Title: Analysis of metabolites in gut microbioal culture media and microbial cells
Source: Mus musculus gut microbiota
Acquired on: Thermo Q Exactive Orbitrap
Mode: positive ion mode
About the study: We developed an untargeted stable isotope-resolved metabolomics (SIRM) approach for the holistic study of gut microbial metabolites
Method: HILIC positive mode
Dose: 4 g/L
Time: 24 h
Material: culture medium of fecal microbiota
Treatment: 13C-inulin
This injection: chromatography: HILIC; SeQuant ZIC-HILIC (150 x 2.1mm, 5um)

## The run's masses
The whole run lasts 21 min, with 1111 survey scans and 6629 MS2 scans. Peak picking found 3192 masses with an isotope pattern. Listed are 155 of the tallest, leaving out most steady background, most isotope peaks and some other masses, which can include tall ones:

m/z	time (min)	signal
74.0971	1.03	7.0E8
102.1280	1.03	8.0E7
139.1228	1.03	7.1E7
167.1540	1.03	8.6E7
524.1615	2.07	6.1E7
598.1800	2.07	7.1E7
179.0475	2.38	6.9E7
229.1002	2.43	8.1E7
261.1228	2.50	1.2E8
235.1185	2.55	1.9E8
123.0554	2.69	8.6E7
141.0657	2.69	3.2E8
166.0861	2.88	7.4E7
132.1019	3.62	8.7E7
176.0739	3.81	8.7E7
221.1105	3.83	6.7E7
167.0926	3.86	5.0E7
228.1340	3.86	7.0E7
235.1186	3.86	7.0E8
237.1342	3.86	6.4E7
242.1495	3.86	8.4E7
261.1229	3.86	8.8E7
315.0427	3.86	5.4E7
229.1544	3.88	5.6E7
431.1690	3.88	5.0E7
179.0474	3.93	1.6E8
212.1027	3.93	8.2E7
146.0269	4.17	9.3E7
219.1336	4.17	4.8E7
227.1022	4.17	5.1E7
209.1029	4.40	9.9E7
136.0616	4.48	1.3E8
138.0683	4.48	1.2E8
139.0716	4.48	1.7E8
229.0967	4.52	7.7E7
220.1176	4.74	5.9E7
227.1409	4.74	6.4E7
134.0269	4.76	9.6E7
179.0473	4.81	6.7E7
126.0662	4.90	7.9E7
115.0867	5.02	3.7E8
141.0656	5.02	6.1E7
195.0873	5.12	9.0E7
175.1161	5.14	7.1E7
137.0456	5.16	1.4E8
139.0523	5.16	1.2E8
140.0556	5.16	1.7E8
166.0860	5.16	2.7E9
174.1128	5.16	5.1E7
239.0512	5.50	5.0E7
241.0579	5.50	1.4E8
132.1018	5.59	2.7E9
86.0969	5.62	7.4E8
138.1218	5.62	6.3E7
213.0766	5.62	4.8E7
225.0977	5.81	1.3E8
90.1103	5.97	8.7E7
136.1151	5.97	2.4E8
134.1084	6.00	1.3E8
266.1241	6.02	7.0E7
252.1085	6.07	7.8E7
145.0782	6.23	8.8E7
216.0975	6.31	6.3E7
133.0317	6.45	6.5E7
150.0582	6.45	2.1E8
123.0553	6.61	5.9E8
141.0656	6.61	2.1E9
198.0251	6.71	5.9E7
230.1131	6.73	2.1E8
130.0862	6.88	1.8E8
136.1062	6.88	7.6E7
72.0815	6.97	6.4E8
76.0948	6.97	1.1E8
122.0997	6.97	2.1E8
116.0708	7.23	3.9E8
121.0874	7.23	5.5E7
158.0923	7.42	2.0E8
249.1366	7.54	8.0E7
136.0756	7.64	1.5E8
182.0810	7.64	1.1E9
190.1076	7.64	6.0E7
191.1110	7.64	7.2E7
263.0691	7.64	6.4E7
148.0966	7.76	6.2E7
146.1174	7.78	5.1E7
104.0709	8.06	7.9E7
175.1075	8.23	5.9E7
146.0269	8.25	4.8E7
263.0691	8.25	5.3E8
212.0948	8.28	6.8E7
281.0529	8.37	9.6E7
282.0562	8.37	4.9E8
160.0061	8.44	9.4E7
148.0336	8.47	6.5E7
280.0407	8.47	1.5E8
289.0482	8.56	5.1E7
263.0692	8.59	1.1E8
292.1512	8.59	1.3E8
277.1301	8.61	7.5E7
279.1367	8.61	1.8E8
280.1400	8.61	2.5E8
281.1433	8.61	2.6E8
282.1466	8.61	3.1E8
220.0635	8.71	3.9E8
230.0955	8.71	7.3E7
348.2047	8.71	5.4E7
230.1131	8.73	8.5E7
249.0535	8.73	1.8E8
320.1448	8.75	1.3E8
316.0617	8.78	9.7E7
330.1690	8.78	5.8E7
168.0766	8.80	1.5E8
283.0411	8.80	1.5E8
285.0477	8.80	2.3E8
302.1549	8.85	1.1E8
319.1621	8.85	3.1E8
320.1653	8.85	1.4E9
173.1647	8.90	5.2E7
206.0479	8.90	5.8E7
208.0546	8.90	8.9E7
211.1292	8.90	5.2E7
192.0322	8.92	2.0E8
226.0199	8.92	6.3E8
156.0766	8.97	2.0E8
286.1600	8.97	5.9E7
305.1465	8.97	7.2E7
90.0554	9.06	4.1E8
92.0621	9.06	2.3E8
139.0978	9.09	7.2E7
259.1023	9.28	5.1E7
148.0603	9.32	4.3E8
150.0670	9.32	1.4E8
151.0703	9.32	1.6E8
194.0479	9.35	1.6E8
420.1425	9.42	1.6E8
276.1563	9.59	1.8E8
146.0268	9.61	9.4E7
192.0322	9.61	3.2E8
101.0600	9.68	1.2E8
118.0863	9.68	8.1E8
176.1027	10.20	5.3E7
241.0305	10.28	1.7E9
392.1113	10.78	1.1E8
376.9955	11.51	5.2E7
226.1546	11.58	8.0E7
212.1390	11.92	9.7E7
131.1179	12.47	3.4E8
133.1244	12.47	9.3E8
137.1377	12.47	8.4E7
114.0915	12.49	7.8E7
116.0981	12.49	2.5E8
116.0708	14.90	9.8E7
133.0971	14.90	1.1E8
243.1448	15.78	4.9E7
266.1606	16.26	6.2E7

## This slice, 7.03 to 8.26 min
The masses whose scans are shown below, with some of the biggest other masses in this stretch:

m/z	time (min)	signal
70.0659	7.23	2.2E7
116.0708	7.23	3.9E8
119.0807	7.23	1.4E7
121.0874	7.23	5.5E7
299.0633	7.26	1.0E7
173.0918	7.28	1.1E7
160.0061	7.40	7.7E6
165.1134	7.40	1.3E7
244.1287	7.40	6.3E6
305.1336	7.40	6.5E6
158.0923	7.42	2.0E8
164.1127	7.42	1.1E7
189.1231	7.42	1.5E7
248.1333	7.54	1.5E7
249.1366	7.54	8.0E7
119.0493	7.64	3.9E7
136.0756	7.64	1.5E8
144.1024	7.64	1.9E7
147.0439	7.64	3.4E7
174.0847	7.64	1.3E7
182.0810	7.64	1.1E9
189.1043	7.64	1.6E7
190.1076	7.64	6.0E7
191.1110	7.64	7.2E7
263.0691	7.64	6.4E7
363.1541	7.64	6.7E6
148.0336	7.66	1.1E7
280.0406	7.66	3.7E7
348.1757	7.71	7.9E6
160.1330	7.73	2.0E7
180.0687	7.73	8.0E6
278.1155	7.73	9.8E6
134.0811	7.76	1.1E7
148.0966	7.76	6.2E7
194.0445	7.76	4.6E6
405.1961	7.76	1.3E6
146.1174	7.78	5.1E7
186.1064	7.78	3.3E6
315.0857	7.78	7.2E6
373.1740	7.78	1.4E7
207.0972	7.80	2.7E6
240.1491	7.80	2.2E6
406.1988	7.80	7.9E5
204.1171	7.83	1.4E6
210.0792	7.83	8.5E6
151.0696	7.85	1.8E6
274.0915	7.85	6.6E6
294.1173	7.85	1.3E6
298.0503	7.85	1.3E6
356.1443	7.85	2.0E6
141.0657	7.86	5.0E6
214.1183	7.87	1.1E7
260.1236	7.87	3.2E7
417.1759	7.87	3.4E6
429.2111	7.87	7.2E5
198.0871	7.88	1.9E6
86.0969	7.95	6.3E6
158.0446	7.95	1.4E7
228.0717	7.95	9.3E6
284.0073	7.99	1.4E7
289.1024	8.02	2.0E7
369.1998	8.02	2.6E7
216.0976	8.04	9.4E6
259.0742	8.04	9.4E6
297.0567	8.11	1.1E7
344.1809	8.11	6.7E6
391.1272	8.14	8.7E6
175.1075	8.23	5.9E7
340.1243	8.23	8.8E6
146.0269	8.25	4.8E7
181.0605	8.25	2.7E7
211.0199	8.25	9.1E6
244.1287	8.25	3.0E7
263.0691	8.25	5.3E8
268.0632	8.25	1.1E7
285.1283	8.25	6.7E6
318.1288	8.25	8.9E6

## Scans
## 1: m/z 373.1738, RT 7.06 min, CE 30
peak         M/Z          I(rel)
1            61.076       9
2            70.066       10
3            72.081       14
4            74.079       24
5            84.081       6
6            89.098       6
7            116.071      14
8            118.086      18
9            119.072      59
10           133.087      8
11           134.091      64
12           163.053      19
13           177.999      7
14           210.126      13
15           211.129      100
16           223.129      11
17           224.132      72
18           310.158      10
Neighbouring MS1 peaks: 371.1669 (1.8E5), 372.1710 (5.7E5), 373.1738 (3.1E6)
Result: Fragments with one fitting formula: 118.086 C5H12NO2+, 116.071 C5H10NO2+, 84.081 C5H10N+, 72.081 C4H10N+, 70.066 C4H8N+, 61.076 C2H9N2+.

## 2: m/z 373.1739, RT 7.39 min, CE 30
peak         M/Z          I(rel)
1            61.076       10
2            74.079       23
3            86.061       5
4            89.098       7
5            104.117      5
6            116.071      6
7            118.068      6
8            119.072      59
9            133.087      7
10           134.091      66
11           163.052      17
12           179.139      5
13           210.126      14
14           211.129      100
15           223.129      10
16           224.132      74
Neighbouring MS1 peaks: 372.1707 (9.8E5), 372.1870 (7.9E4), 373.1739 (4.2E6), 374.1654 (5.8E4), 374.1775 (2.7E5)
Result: Fragments with one fitting formula: 116.071 C5H10NO2+, 61.076 C2H9N2+.

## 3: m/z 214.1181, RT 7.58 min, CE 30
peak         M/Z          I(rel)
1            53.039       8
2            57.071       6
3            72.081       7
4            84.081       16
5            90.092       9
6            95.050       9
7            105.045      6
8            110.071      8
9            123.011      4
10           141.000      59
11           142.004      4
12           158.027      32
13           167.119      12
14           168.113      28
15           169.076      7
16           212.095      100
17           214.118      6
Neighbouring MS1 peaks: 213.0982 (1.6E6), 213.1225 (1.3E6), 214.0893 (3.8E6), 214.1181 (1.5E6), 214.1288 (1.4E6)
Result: Ion formula probably C9H16N3O3+. Another ion of the same compound would help confirm this. Much of the strong signal is not assigned to this ion. The spectrum may be mixed.

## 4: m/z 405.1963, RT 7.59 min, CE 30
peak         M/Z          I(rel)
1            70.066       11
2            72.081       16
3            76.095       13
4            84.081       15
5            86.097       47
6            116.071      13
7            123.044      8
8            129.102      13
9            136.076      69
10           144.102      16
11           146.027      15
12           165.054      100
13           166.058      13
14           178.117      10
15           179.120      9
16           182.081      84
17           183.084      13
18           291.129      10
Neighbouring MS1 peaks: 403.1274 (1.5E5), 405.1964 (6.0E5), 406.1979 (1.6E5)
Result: Fragments with one fitting formula: 144.102 C7H14NO2+, 136.076 C8H10NO+, 129.102 C6H13N2O+, 123.044 C7H7O2+, 116.071 C5H10NO2+, 86.097 C5H12N+, 84.081 C5H10N+, 72.081 C4H10N+.

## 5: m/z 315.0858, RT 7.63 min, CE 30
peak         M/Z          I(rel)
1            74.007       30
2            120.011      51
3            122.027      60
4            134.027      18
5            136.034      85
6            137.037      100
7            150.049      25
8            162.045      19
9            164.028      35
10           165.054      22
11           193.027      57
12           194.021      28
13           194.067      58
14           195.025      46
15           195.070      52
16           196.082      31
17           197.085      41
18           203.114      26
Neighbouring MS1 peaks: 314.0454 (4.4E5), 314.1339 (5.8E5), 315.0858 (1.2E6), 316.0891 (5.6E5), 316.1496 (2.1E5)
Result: Not annotated.

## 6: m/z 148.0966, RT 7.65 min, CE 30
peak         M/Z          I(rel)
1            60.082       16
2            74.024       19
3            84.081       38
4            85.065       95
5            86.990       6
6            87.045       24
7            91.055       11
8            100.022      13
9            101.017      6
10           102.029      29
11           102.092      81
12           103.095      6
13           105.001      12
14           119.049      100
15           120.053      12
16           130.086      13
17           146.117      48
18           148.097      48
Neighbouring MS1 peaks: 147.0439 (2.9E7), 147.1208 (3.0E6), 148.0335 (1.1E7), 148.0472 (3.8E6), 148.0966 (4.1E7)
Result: The ion is C6H14NO3+. Confidence 1.00.
Peak formulas, by exact mass:
  148.097 C6H14NO3+ (precursor)
  130.086 C6H12NO2+ (loss of H2O)
  102.092 C5H12NO+ (loss of CH2O2)
  87.045 C4H7O2+ (loss of C2H7NO)
  85.065 C5H9O+ (loss of CH5NO2)
  84.081 C5H10N+ (loss of CH2O2 + H2O)
  74.024 C2H4NO2+ (loss of C4H10O)
  60.082 C3H10N+ (loss of C3H4O3)

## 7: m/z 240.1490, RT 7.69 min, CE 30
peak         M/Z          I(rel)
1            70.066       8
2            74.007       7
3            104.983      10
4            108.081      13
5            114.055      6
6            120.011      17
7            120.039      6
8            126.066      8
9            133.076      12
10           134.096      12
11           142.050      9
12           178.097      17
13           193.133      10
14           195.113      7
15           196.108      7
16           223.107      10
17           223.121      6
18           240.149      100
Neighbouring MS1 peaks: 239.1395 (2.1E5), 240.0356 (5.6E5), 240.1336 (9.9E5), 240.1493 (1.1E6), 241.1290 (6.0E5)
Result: The ion is C15H18N3+. The spectrum may be mixed.

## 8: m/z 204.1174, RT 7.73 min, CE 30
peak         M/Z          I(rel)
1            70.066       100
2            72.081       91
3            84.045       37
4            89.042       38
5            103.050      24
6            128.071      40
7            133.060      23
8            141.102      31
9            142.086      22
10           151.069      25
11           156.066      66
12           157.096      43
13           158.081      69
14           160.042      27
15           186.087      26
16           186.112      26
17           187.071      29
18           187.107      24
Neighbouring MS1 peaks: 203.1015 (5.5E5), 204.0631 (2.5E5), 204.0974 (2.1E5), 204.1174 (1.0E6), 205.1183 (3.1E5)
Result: Fragments with one fitting formula: 84.045 C4H6NO+, 72.081 C4H10N+, 70.066 C4H8N+.

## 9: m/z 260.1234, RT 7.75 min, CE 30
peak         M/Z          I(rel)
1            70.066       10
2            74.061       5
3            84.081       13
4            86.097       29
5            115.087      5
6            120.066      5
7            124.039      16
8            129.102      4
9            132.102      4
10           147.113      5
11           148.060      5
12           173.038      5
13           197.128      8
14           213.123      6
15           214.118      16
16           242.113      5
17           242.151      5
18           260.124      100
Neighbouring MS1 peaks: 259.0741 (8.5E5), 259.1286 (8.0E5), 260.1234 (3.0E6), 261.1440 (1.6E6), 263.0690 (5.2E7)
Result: Ion formula probably C10H18N3O5+. Confidence 0.51.
Peak formulas, by exact mass:
  260.124 C10H18N3O5+ (precursor)
  242.113 C10H16N3O4+ (loss of H2O)
  214.118 C9H16N3O3+ (loss of CH2O2)
  148.060 C5H10NO4+
  147.113 C6H15N2O2+
  132.102 C6H14NO2+
  129.102 C6H13N2O+
  124.039 C6H6NO2+
  120.066 C4H10NO3+
  115.087 C5H11N2O+
  86.097 C5H12N+
  84.081 C5H10N+
  74.061 C3H8NO+
  70.066 C4H8N+

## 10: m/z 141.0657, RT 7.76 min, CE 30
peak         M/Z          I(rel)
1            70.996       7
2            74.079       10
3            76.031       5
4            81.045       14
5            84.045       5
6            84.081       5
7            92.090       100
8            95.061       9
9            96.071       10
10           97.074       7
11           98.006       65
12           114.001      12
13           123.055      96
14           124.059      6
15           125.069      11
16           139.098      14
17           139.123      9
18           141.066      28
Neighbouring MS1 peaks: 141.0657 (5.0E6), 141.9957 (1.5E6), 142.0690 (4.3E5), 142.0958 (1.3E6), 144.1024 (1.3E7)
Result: Likely formula C6H8N2O2 ([M+H]+, ion C6H9N2O2+). Much of the strong signal is not assigned to this ion.

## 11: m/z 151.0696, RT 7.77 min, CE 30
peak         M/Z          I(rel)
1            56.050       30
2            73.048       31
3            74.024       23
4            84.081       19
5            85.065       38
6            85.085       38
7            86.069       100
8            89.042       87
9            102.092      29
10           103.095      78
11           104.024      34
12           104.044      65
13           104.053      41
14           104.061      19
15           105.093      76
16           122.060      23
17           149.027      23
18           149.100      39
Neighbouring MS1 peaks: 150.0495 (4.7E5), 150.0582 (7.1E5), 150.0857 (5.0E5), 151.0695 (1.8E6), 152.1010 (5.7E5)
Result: Unassigned.

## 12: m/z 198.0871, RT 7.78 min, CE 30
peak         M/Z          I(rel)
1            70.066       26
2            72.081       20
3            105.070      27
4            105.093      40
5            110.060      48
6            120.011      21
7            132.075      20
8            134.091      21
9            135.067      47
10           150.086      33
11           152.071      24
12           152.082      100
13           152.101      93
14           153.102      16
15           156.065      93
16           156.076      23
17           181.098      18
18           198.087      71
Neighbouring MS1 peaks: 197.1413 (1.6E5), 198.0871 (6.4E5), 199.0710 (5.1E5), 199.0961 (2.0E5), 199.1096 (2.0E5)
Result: Tentatively N-Acetylhistidine, CC(=O)NC(Cc1cnc[nH]1)C(=O)O or a related isomer (C8H11N3O3, [M+H]+).

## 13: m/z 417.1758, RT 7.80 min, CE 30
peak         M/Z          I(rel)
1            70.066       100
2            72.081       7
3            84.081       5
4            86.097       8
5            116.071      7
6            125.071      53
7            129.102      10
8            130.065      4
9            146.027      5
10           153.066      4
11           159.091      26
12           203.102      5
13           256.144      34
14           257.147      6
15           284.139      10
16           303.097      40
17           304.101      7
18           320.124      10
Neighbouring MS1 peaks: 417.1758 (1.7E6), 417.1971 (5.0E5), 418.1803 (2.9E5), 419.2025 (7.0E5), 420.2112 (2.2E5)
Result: Tentatively O=C(O)CC(NC(=O)C(Cc1c[nH]c2ccccc12)NC(=O)C1CCCN1)C(=O)O or a related isomer (C20H24N4O6, [M+H]+). Confidence 0.70. Class: Peptidomimetics.
Peak formulas, by exact mass:
  320.124 C15H18N3O5+ (loss of C5H7NO)
  303.097 C15H15N2O5+
  284.139 C16H18N3O2+
  256.144 C15H18N3O+
  203.102 C8H15N2O4+
  159.091 C10H11N2+
  153.066 C7H9N2O2+
  130.065 C9H8N+
  129.102 C6H13N2O+
  125.071 C6H9N2O+
  116.071 C5H10NO2+
  86.097 C5H12N+
  84.081 C5H10N+
  72.081 C4H10N+
  70.066 C4H8N+

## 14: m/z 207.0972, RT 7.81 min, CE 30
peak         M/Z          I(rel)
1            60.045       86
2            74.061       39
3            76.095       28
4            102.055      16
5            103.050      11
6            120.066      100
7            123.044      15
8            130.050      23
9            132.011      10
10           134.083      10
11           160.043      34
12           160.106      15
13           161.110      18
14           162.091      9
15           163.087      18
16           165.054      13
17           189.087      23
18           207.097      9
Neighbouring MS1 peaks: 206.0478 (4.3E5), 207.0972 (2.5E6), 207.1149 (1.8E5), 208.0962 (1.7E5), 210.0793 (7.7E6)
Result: Likely formula C7H14N2O5 ([M+H]+, ion C7H15N2O5+). Confidence 1.00. Class: Carboxylic acids and derivatives.
Structure candidates for C7H14N2O5 [M+H]+, most likely first:
  Serinylthreonine, CC(O)C(NC(=O)C(N)CO)C(=O)O: 0.30
  none of these: 0.70
Peak formulas, by exact mass:
  207.097 C7H15N2O5+ (precursor)
  189.087 C7H13N2O4+ (loss of H2O)
  130.050 C5H8NO3+ (loss of C2H7NO2)
  120.066 C4H10NO3+ (loss of C3H5NO2)
  103.050 C3H7N2O2+
  102.055 C4H8NO2+
  74.061 C3H8NO+
  60.045 C2H6NO+

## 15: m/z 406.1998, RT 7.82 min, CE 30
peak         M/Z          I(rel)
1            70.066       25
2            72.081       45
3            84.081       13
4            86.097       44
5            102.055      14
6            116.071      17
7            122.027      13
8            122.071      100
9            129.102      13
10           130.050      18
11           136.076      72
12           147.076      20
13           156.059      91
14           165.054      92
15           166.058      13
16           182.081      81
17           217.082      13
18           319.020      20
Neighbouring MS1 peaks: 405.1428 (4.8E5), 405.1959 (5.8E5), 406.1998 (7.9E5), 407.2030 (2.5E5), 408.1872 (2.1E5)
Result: Fragments with one fitting formula: 147.076 C5H11N2O3+, 136.076 C8H10NO+, 130.050 C5H8NO3+, 129.102 C6H13N2O+, 122.071 C6H8N3+, 116.071 C5H10NO2+, 102.055 C4H8NO2+, 86.097 C5H12N+, 84.081 C5H10N+, 72.081 C4H10N+, 70.066 C4H8N+. Formula candidates: C17H32N3O6S+ 0.39.

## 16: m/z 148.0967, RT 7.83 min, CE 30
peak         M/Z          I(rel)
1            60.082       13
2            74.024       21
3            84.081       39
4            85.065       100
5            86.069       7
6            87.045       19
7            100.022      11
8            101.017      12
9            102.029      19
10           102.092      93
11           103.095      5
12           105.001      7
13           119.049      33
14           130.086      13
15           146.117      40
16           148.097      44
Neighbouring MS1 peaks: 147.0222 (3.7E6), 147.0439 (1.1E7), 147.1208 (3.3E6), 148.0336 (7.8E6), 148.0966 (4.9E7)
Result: The ion is C6H14NO3+. Confidence 1.00.
Peak formulas, by exact mass:
  148.097 C6H14NO3+ (precursor)
  130.086 C6H12NO2+ (loss of H2O)
  102.092 C5H12NO+ (loss of CH2O2)
  87.045 C4H7O2+ (loss of C2H7NO)
  85.065 C5H9O+ (loss of CH5NO2)
  84.081 C5H10N+ (loss of CH2O2 + H2O)
  74.024 C2H4NO2+ (loss of C4H10O)
  60.082 C3H10N+ (loss of C3H4O3)

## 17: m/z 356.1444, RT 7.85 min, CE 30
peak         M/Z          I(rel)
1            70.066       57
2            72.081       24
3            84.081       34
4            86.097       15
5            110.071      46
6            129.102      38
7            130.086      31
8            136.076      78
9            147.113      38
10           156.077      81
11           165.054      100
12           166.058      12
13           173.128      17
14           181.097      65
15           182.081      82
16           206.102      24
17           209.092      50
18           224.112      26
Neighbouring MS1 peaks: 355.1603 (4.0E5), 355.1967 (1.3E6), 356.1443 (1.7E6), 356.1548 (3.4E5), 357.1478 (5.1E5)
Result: Formula candidates: C15H22N3O7+ 0.67. If right, neutral C15H21N3O7, [M+H]+. Under C15H22N3O7+: assigned product ions: 224.112 C8H18NO6+, 209.092 C10H13N2O3+, 206.102 C8H16NO5+, 182.081 C9H12NO3+, 181.097 C9H13N2O2+, 173.128 C8H17N2O2+, 165.054 C9H9O3+, 156.077 C6H10N3O2+, 147.113 C6H15N2O2+, 136.076 C8H10NO+, 130.086 C6H12NO2+, 129.102 C6H13N2O+, 110.071 C5H8N3+, 86.097 C5H12N+, 84.081 C5H10N+, 72.081 C4H10N+, 70.066 C4H8N+.

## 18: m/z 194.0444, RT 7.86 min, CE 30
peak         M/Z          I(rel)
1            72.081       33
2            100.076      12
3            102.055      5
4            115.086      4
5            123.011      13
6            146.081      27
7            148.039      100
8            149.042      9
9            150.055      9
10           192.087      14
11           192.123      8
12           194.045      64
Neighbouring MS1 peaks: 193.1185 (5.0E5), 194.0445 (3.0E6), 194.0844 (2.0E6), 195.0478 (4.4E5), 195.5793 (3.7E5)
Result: [M+H]+ of C9H7NO4; best candidate, uncertain: Dopachrome, O=C1C=C2CC(C(=O)O)NC2=CC1=O. Confidence 0.70.
Structure candidates for C9H7NO4 [M+H]+, most likely first:
  Dopachrome, O=C1C=C2CC(C(=O)O)NC2=CC1=O: 0.70
  none of these: 0.30
Peak formulas, by exact mass:
  194.045 C9H8NO4+ (precursor)
  150.055 C8H8NO2+ (loss of CO2)
  148.039 C8H6NO2+ (loss of CH2O2)

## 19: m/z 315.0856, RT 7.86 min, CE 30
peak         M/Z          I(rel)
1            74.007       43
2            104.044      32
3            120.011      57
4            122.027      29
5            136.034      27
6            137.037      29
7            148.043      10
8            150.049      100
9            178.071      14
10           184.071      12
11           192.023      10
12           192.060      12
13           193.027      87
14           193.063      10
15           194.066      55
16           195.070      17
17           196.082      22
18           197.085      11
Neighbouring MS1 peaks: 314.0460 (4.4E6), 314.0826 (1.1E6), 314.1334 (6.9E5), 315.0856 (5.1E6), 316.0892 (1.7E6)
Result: No annotation.

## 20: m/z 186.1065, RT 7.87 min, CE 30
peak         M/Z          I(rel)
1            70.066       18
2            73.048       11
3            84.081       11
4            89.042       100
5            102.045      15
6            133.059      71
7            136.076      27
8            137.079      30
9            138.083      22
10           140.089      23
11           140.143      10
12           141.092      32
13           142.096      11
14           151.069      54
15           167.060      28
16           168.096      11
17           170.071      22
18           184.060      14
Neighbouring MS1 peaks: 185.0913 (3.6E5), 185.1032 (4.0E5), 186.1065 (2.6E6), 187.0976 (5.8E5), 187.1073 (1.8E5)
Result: Precursor loses H2O to 168.096, H2O + NH3 to 151.069. Fragments with one fitting formula: 84.081 C5H10N+, 70.066 C4H8N+.

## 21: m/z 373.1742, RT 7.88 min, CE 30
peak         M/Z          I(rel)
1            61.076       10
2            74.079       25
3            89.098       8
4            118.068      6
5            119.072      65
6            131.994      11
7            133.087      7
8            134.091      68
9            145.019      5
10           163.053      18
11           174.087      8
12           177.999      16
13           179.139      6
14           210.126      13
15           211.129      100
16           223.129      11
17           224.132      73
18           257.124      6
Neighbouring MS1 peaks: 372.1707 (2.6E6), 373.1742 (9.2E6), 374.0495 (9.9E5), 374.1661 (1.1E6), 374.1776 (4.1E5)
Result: Fragments with one fitting formula: 174.087 C6H12N3O3+, 61.076 C2H9N2+.

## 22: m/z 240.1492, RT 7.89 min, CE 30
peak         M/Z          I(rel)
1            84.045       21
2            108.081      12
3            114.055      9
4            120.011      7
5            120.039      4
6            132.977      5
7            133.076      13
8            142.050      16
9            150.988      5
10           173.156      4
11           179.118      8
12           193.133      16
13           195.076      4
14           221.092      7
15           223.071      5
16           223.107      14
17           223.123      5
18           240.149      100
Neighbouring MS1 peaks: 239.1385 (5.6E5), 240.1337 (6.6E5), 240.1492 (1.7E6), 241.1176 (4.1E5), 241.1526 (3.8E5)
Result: Ion formula probably C15H18N3+.

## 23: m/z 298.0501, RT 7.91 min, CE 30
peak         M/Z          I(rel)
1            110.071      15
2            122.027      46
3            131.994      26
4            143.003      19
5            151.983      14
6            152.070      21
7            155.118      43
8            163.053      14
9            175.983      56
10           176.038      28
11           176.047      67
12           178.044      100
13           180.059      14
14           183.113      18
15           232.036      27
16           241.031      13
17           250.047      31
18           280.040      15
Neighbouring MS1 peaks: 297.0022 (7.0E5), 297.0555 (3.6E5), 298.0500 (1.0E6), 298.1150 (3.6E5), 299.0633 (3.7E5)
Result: Precursor loses H2O to 280.040, CH4S to 250.047. Fragments with one fitting formula: 152.070 C8H10NO2+, 110.071 C5H8N3+.

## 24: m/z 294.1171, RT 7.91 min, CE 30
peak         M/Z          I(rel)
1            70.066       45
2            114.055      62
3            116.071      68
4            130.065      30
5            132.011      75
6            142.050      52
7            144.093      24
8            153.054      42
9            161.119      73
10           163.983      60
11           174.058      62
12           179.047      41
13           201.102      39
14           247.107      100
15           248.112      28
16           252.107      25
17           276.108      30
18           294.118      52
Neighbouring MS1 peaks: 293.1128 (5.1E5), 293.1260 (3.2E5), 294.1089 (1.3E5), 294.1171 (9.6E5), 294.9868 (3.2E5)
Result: Precursor loses H2O to 276.108, C2H2O to 252.107, C6H12O6 to 114.055. Fragments with one fitting formula: 142.050 C6H8NO3+, 130.065 C9H8N+, 116.071 C5H10NO2+, 114.055 C5H8NO2+, 70.066 C4H8N+.

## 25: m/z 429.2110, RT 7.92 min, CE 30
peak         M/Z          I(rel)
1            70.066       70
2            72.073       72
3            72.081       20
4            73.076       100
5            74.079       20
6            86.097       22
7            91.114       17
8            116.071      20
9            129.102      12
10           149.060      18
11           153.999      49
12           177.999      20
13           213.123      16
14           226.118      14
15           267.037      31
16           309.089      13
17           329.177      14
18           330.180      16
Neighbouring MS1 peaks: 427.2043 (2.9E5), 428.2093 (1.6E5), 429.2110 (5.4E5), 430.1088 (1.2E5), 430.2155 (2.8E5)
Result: Fragments with one fitting formula: 129.102 C6H13N2O+, 116.071 C5H10NO2+, 86.097 C5H12N+, 73.076 C3H9N2+, 72.081 C4H10N+, 70.066 C4H8N+.

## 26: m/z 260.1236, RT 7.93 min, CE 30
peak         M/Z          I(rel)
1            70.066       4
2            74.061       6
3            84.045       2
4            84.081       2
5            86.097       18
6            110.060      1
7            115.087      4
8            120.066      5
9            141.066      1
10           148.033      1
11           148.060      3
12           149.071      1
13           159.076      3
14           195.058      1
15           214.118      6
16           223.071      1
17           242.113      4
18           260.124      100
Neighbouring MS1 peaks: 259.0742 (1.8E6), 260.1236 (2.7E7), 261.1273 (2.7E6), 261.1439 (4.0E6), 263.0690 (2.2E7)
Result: Likely formula C10H17N3O5 ([M+H]+, ion C10H18N3O5+). Confidence 0.81.
Peak formulas, by exact mass:
  260.124 C10H18N3O5+ (precursor)
  242.113 C10H16N3O4+ (loss of H2O)
  214.118 C9H16N3O3+ (loss of CH2O2)
  159.076 C6H11N2O3+
  149.071 C8H9N2O+
  148.060 C5H10NO4+
  141.066 C6H9N2O2+
  120.066 C4H10NO3+
  115.087 C5H11N2O+
  110.060 C6H8NO+
  86.097 C5H12N+
  84.081 C5H10N+
  84.045 C4H6NO+
  74.061 C3H8NO+
  70.066 C4H8N+

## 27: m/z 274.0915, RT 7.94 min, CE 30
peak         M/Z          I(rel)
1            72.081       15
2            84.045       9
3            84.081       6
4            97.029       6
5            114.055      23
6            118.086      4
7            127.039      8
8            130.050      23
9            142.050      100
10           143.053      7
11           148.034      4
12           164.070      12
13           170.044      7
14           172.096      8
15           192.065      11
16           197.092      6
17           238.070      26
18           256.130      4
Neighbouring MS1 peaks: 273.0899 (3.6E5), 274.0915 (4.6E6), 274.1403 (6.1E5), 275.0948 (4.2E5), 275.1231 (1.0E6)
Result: Ion formula probably C11H16NO7+. Confidence 0.59.
Peak formulas, by exact mass:
  238.070 C11H12NO5+ (loss of 2 H2O)
  192.065 C10H10NO3+
  172.096 C8H14NO3+
  170.044 C7H8NO4+
  164.070 C9H10NO2+
  142.050 C6H8NO3+
  130.050 C5H8NO3+
  127.039 C6H7O3+
  118.086 C5H12NO2+
  114.055 C5H8NO2+
  97.029 C5H5O2+
  84.081 C5H10N+
  84.045 C4H6NO+
  72.081 C4H10N+

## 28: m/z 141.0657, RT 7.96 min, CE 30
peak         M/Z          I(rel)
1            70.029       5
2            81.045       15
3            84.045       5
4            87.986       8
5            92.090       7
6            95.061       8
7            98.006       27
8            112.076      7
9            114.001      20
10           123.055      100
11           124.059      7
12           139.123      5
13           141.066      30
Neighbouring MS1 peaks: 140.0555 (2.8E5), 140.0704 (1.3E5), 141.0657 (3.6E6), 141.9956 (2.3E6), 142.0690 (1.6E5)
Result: Likely formula C6H8N2O2 ([M+H]+, ion C6H9N2O2+). Confidence 0.96.
Peak formulas, by exact mass:
  141.066 C6H9N2O2+ (precursor)
  123.055 C6H7N2O+ (loss of H2O)
  95.061 C5H7N2+ (loss of CH2O2)
  84.045 C4H6NO+ (loss of C2H3NO)
  81.045 C4H5N2+ (loss of C2H4O2)
  70.029 C3H4NO+ (loss of C3H5NO)

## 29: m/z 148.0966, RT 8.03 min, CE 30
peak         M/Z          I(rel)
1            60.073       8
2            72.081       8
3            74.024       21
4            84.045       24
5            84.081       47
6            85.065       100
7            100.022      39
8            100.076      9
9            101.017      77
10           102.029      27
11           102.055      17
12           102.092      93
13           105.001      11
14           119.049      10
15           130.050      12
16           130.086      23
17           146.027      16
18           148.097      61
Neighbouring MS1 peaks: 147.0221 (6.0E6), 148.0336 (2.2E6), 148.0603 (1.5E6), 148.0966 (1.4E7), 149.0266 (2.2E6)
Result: The ion is C6H14NO3+. Confidence 1.00. Class: Carboxylic acids and derivatives.
Peak formulas, by exact mass:
  148.097 C6H14NO3+ (precursor)
  130.086 C6H12NO2+ (loss of H2O)
  102.092 C5H12NO+ (loss of CH2O2)
  102.055 C4H8NO2+ (loss of C2H6O)
  100.076 C5H10NO+ (loss of CH4O2)
  85.065 C5H9O+ (loss of CH5NO2)
  84.081 C5H10N+ (loss of CH2O2 + H2O)
  84.045 C4H6NO+
  74.024 C2H4NO2+ (loss of C4H10O)
  72.081 C4H10N+ (loss of C2H4O3)

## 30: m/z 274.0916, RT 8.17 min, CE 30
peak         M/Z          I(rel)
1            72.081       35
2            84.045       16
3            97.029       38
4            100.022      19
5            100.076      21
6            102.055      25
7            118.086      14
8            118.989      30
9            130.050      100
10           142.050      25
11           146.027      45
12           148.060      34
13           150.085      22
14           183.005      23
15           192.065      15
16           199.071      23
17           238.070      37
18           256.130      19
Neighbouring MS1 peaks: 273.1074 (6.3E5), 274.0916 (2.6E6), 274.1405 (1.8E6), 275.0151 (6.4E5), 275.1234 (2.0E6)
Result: Ion formula probably C11H16NO7+. This spectrum alone may not be enough to confirm it. Confidence 0.58.
Structure candidates, most likely first:
  N-acetylneuraminate, CC(=O)NC1C(O)CC(O)(C(=O)O)OC1C(O)C(O)CO as [M+H-2H2O]+: 0.19
  5-N-Acetyl-2-deoxy-2,3-didehydro-neuraminic acid, CC(=O)NC1C(O)C=C(C(=O)O)OC1C(O)C(O)CO as [M+H-H2O]+: 0.13
  CC(=O)NC1C2CC(O)(OC1C(O)C(O)CO)C(=O)O2 as [M+H-H2O]+: 0.03
  none of these: 0.65
Peak formulas, by exact mass:
  238.070 C11H12NO5+ (loss of 2 H2O)
  192.065 C10H10NO3+
  148.060 C5H10NO4+
  142.050 C6H8NO3+
  130.050 C5H8NO3+
  118.086 C5H12NO2+
  102.055 C4H8NO2+
  100.076 C5H10NO+
  97.029 C5H5O2+
  84.045 C4H6NO+
  72.081 C4H10N+

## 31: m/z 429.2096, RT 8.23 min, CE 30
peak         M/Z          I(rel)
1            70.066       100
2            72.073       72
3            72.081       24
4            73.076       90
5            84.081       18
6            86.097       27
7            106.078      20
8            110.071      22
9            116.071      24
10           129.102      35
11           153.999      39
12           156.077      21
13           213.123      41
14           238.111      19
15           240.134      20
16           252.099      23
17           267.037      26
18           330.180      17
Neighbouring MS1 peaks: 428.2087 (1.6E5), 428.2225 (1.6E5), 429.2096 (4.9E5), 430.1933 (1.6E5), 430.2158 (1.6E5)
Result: Fragments with one fitting formula: 156.077 C6H10N3O2+, 129.102 C6H13N2O+, 116.071 C5H10NO2+, 110.071 C5H8N3+, 86.097 C5H12N+, 84.081 C5H10N+, 73.076 C3H9N2+, 72.081 C4H10N+, 70.066 C4H8N+.

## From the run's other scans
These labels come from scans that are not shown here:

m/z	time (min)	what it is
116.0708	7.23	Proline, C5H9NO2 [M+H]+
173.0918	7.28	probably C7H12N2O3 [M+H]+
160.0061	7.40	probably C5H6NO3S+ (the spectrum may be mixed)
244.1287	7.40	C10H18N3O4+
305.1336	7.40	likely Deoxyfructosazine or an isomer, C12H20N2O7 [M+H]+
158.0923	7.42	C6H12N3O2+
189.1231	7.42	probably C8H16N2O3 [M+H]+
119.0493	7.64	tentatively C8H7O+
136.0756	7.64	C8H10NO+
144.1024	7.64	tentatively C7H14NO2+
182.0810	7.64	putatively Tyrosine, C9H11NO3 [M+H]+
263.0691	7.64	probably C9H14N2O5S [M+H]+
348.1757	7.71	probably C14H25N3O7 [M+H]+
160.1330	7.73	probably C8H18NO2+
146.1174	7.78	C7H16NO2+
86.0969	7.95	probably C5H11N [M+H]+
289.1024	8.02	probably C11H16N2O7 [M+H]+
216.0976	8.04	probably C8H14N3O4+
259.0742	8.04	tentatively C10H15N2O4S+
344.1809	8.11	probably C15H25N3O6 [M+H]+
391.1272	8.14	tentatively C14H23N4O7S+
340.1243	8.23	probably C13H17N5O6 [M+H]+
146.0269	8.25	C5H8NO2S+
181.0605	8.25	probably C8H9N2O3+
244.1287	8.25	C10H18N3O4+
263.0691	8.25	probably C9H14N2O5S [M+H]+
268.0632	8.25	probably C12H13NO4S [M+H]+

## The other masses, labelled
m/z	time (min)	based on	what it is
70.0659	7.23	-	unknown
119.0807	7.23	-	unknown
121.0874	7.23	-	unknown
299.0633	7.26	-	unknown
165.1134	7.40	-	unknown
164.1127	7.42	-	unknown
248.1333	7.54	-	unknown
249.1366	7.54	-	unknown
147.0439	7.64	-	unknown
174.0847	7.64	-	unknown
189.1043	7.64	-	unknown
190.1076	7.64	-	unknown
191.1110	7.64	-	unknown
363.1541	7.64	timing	probably [2M+H]+ of the molecule that gives 182.0810 (putatively Tyrosine)
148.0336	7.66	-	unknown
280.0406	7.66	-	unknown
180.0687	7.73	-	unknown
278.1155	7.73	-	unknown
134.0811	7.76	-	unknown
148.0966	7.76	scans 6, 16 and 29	C6H14NO3+
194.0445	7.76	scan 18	tentatively Dopachrome, C9H7NO4 [M+H]+
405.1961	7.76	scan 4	unknown
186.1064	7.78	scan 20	unknown
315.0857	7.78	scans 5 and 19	unknown
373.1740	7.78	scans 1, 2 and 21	unknown
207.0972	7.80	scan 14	probably C7H14N2O5 [M+H]+
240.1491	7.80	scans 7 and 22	probably C15H18N3+ (the spectrum may be mixed)
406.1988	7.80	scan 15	unknown
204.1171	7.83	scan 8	unknown
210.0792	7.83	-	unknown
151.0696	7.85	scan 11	unknown
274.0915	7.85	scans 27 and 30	tentatively C11H16NO7+
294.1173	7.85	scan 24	unknown
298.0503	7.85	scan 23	unknown
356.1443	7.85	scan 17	unknown
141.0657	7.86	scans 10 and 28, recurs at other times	probably C6H8N2O2 [M+H]+ (the spectrum may be mixed) (perhaps background, or a peak's tail)
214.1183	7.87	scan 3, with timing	C9H16N3O3+, probably an in-source fragment of the molecule that gives 260.1236 (C10H17N3O5)
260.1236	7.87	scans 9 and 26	probably C10H17N3O5 [M+H]+
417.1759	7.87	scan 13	tentatively O=C(O)CC(NC(=O)C(Cc1c[nH]c2ccccc12)NC(=O)C1CCCN1)C(=O)O or an isomer, C20H24N4O6 [M+H]+
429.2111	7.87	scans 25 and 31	unknown
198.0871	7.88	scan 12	tentatively N-Acetylhistidine or an isomer, C8H11N3O3 [M+H]+
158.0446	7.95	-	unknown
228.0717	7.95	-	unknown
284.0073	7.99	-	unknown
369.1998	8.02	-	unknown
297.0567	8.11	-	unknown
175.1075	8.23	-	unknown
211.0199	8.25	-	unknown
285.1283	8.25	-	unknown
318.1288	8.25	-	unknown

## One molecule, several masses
- At 7.64 min, 2 masses probably come from one molecule, putatively Tyrosine (C9H11NO3): 182.0810 [M+H]+ and 363.1541 [2M+H]+.
- At 7.87 min, 2 masses probably come from one molecule, C10H17N3O5: 260.1236 [M+H]+ and 214.1183 fragment.